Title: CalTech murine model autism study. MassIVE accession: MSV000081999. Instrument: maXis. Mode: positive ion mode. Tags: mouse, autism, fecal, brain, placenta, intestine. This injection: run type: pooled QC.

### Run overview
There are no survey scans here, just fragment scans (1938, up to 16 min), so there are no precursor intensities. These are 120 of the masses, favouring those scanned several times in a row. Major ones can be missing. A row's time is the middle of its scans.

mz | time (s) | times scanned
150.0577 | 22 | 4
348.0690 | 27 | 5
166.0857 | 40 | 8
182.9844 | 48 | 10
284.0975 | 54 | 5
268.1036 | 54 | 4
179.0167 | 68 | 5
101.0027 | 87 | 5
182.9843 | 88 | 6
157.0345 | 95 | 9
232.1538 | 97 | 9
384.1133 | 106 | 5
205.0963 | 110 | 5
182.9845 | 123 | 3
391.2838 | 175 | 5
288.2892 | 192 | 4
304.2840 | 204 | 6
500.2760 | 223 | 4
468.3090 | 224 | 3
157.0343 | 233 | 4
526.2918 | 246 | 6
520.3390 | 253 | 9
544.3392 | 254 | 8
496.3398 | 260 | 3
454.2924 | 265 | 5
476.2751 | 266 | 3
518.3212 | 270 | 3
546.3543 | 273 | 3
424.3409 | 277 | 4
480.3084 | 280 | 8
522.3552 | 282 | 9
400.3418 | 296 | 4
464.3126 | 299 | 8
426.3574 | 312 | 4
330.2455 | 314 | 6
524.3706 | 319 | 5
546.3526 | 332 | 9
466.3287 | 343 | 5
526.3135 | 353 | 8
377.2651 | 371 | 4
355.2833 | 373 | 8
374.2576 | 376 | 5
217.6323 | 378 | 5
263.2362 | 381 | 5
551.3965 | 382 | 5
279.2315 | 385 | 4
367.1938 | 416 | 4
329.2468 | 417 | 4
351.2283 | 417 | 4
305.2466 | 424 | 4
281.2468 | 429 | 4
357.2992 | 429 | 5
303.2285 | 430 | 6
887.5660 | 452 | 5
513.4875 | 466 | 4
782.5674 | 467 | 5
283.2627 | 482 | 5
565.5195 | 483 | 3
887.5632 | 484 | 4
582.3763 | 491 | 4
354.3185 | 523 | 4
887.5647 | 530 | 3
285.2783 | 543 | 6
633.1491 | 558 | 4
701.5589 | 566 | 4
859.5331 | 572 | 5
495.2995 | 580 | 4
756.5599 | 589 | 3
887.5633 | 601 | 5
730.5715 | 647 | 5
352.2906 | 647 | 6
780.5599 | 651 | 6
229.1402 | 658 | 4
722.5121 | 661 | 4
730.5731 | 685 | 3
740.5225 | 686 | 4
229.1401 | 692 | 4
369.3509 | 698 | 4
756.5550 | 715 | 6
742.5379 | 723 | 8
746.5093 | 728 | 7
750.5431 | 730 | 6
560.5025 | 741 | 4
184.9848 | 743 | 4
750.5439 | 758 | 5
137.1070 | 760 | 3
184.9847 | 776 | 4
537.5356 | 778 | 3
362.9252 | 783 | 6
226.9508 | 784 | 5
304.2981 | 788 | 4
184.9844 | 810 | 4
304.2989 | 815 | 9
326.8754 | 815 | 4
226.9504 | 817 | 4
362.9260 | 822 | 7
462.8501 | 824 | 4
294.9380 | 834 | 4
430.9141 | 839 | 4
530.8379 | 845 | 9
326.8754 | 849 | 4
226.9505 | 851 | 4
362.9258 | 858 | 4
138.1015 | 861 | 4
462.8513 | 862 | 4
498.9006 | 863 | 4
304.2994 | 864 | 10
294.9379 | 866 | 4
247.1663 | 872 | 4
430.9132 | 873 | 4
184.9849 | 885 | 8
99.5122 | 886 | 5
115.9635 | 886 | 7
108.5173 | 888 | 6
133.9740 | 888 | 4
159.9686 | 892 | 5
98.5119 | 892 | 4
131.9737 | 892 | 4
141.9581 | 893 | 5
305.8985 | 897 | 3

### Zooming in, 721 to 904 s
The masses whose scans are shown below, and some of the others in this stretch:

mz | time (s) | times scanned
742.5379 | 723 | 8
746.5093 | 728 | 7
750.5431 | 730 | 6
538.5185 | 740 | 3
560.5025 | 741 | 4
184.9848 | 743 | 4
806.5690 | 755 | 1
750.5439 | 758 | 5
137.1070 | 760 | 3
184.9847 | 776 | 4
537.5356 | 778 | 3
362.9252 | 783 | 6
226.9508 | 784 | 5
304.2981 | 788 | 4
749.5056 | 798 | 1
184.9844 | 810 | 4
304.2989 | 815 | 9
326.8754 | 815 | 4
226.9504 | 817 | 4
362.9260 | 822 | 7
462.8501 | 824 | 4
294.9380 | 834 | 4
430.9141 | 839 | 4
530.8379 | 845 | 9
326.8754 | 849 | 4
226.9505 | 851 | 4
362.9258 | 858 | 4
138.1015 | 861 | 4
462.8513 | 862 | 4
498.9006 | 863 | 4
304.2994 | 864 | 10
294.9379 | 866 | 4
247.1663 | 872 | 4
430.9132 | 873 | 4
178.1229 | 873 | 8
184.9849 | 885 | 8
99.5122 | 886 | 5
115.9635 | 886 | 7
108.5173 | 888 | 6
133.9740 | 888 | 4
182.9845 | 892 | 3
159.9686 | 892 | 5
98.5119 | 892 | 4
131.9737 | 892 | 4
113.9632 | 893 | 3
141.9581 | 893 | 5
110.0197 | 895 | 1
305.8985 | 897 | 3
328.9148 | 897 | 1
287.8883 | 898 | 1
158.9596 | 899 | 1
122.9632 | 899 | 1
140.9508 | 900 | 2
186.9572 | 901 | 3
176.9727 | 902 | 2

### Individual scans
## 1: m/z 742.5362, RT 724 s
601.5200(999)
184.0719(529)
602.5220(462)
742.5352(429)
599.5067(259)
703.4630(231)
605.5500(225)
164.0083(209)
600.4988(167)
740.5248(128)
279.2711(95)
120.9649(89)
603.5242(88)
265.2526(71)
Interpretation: Composition C41H77NO8P+; not identified further. Estimated probability 0.99. Likely class: Glycerophospholipids.
Peaks: 184.0719 C5H15NO4P+; 265.2526 C18H33O+; 599.5067 C39H67O4+; 600.4988 C38H66NO4+; 601.5200 C39H69O4+; 605.5500 C39H73O4+; 742.5352 C41H77NO8P+ (precursor)

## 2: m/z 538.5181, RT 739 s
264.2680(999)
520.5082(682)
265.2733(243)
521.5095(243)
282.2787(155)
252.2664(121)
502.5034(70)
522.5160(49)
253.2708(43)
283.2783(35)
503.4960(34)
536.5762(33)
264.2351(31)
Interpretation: The fragments point to ceramide: Cer 18:1;O2/16:0, C34H67NO3, [M+H]+.
Peaks: 252.2664 C17H34N+; 264.2680 C18H34N+; 282.2787 C18H36NO+; 520.5082 C34H66NO2+

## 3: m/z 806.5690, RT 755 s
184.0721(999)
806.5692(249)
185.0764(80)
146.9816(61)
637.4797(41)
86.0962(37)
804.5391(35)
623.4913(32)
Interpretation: C46H81NO8P+; most likely C46H80NO8P as [M+H]+. No structure assigned. Estimated probability 0.90. Likely class: Glycerophospholipids.
Peaks: 184.0721 C5H15NO4P+; 806.5692 C46H81NO8P+ (precursor)

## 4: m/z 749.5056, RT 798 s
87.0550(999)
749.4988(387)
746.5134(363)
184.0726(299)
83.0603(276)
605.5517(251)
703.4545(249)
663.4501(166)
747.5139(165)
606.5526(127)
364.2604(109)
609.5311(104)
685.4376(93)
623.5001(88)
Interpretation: By mass alone: 87.0550 C3H7N2O+, 83.0603 C4H7N2+.

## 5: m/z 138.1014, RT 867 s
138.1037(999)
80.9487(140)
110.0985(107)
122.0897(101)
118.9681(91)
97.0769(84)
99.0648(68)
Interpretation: Tentative composition C7H12N3+. A better scan would help confirm this.

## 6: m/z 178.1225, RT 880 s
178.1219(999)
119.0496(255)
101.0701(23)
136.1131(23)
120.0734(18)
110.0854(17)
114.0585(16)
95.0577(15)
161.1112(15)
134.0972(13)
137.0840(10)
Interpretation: Composition C11H16NO+; not identified further. Estimated probability 0.95.
Peaks: 119.0496 C8H7O+; 134.0972 C9H12N+; 136.1131 C9H14N+; 178.1219 C11H16NO+ (precursor)

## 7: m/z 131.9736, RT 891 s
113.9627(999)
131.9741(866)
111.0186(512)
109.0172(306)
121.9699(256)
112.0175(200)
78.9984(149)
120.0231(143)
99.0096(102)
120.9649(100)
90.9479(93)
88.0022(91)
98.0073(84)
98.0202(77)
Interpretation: Probably not a sample metabolite as such: iron adduct ion, FeC2H6NO2+. A better scan would help confirm this. Estimated probability 0.92.

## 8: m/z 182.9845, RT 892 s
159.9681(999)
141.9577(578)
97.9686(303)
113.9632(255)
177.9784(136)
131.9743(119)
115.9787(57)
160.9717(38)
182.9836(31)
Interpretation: Likely inorganic or metal-containing ion. Estimated probability 0.80.

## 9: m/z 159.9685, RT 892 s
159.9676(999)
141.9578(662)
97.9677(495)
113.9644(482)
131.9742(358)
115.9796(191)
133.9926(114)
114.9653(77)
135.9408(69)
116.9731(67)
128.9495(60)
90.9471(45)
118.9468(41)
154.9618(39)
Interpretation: Likely inorganic or metal-containing ion. Estimated probability 0.80.

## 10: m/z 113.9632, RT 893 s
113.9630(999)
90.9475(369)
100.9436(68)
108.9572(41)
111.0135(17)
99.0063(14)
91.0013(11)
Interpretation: Likely inorganic or metal-containing ion. Estimated probability 0.80.

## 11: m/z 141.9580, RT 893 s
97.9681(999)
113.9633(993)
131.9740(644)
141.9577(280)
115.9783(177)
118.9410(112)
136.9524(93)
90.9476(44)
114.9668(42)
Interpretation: Likely inorganic or metal-containing ion. Estimated probability 0.80.

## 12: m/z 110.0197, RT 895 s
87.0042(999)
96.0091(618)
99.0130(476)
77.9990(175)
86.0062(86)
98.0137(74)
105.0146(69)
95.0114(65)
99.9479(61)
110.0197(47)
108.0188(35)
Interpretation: Likely inorganic or metal-containing ion. Estimated probability 0.81.

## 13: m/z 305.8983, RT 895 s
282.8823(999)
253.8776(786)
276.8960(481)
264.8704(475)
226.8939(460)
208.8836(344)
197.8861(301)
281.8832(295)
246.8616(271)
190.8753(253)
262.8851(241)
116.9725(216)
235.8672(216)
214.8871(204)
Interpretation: Likely inorganic or metal-containing ion. A better scan would help confirm this. Estimated probability 0.78.

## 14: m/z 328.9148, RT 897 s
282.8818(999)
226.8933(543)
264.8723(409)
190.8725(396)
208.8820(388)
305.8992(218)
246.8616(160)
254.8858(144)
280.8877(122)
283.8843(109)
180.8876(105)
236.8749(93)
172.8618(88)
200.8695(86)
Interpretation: Likely inorganic or metal-containing ion. Estimated probability 0.80.

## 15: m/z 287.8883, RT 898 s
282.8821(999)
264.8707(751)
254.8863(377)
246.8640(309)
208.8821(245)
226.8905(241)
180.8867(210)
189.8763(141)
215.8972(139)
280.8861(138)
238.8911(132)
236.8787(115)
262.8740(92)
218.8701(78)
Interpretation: Likely inorganic or metal-containing ion. Estimated probability 0.80.

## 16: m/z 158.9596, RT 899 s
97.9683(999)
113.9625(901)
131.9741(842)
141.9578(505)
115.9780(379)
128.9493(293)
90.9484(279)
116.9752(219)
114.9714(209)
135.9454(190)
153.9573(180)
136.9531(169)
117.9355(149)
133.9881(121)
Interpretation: Likely inorganic or metal-containing ion. Estimated probability 0.80.

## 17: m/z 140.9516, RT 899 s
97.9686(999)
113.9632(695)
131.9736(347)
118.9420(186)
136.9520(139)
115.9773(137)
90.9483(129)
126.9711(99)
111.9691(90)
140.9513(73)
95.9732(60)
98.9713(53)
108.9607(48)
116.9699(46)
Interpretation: Likely inorganic or metal-containing ion. Estimated probability 0.80.

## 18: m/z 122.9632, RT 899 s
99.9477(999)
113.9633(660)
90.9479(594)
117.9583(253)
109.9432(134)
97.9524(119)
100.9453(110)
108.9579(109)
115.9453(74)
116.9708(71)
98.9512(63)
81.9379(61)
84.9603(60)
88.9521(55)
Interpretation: Likely inorganic or metal-containing ion. Estimated probability 0.80.

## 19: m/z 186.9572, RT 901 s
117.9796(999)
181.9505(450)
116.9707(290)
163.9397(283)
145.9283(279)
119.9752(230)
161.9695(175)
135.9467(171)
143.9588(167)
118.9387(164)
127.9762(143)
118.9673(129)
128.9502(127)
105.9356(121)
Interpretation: Likely inorganic or metal-containing ion. Estimated probability 0.80.

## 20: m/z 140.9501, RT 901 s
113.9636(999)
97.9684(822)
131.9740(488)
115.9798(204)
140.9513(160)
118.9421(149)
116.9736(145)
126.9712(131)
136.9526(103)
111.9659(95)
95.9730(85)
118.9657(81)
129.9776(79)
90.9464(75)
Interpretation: Likely inorganic or metal-containing ion. Estimated probability 0.80.

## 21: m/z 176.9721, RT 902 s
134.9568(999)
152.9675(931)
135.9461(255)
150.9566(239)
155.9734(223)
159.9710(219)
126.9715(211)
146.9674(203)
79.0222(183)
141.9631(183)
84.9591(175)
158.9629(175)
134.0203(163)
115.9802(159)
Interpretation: Tentative composition CH7O6P2+. A better scan would help confirm this. Some main peaks are unassigned, so the spectrum may be mixed.

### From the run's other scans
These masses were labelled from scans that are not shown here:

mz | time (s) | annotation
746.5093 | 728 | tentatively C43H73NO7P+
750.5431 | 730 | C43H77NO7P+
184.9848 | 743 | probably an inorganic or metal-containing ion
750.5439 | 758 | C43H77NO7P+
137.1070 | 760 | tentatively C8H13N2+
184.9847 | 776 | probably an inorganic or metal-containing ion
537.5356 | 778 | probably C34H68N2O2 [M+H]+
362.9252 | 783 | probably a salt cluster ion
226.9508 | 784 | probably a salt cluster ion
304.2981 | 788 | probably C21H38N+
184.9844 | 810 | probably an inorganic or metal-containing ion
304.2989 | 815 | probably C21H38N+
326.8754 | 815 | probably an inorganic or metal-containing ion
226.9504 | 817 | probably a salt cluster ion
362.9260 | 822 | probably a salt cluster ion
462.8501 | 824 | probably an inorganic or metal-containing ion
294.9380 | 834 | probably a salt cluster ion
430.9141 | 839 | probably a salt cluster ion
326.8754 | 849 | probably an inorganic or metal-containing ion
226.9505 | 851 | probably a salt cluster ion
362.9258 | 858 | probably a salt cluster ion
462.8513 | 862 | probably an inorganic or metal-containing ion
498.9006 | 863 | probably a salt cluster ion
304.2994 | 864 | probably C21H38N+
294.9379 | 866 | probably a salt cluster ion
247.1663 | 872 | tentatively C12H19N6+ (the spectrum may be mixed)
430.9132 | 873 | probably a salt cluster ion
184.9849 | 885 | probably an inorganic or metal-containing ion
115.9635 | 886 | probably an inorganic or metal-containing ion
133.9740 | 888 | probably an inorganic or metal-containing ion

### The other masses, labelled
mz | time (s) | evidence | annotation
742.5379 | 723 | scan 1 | C41H77NO8P+
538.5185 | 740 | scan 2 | Cer 18:1;O2/16:0, C34H67NO3 [M+H]+
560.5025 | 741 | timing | probably [M+Na]+ of the molecule that gives 538.5185 (Cer 18:1;O2/16:0)
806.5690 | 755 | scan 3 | probably C46H80NO8P [M+H]+
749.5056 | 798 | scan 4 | unknown
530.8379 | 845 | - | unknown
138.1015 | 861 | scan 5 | tentatively C7H12N3+
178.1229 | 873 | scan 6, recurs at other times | C11H16NO+ (perhaps background, or a peak's tail)
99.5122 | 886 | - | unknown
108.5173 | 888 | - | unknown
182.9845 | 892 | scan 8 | probably an inorganic or metal-containing ion
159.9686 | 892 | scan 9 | probably an inorganic or metal-containing ion
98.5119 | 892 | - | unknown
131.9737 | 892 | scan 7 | probably an iron adduct ion
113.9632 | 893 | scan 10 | probably an inorganic or metal-containing ion
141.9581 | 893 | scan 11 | probably an inorganic or metal-containing ion
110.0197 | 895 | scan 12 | probably an inorganic or metal-containing ion
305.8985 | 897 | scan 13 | probably an inorganic or metal-containing ion
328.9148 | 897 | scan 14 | probably an inorganic or metal-containing ion
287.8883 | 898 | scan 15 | probably an inorganic or metal-containing ion
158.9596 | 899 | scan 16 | probably an inorganic or metal-containing ion
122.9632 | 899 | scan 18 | probably an inorganic or metal-containing ion
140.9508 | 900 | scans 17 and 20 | probably an inorganic or metal-containing ion
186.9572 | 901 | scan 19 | probably an inorganic or metal-containing ion
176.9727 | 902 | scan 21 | tentatively CH7O6P2+ (the spectrum may be mixed)

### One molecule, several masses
- At 740 s, 2 masses probably come from one molecule, Cer 18:1;O2/16:0 (C34H67NO3): 538.5185 [M+H]+ and 560.5025 [M+Na]+.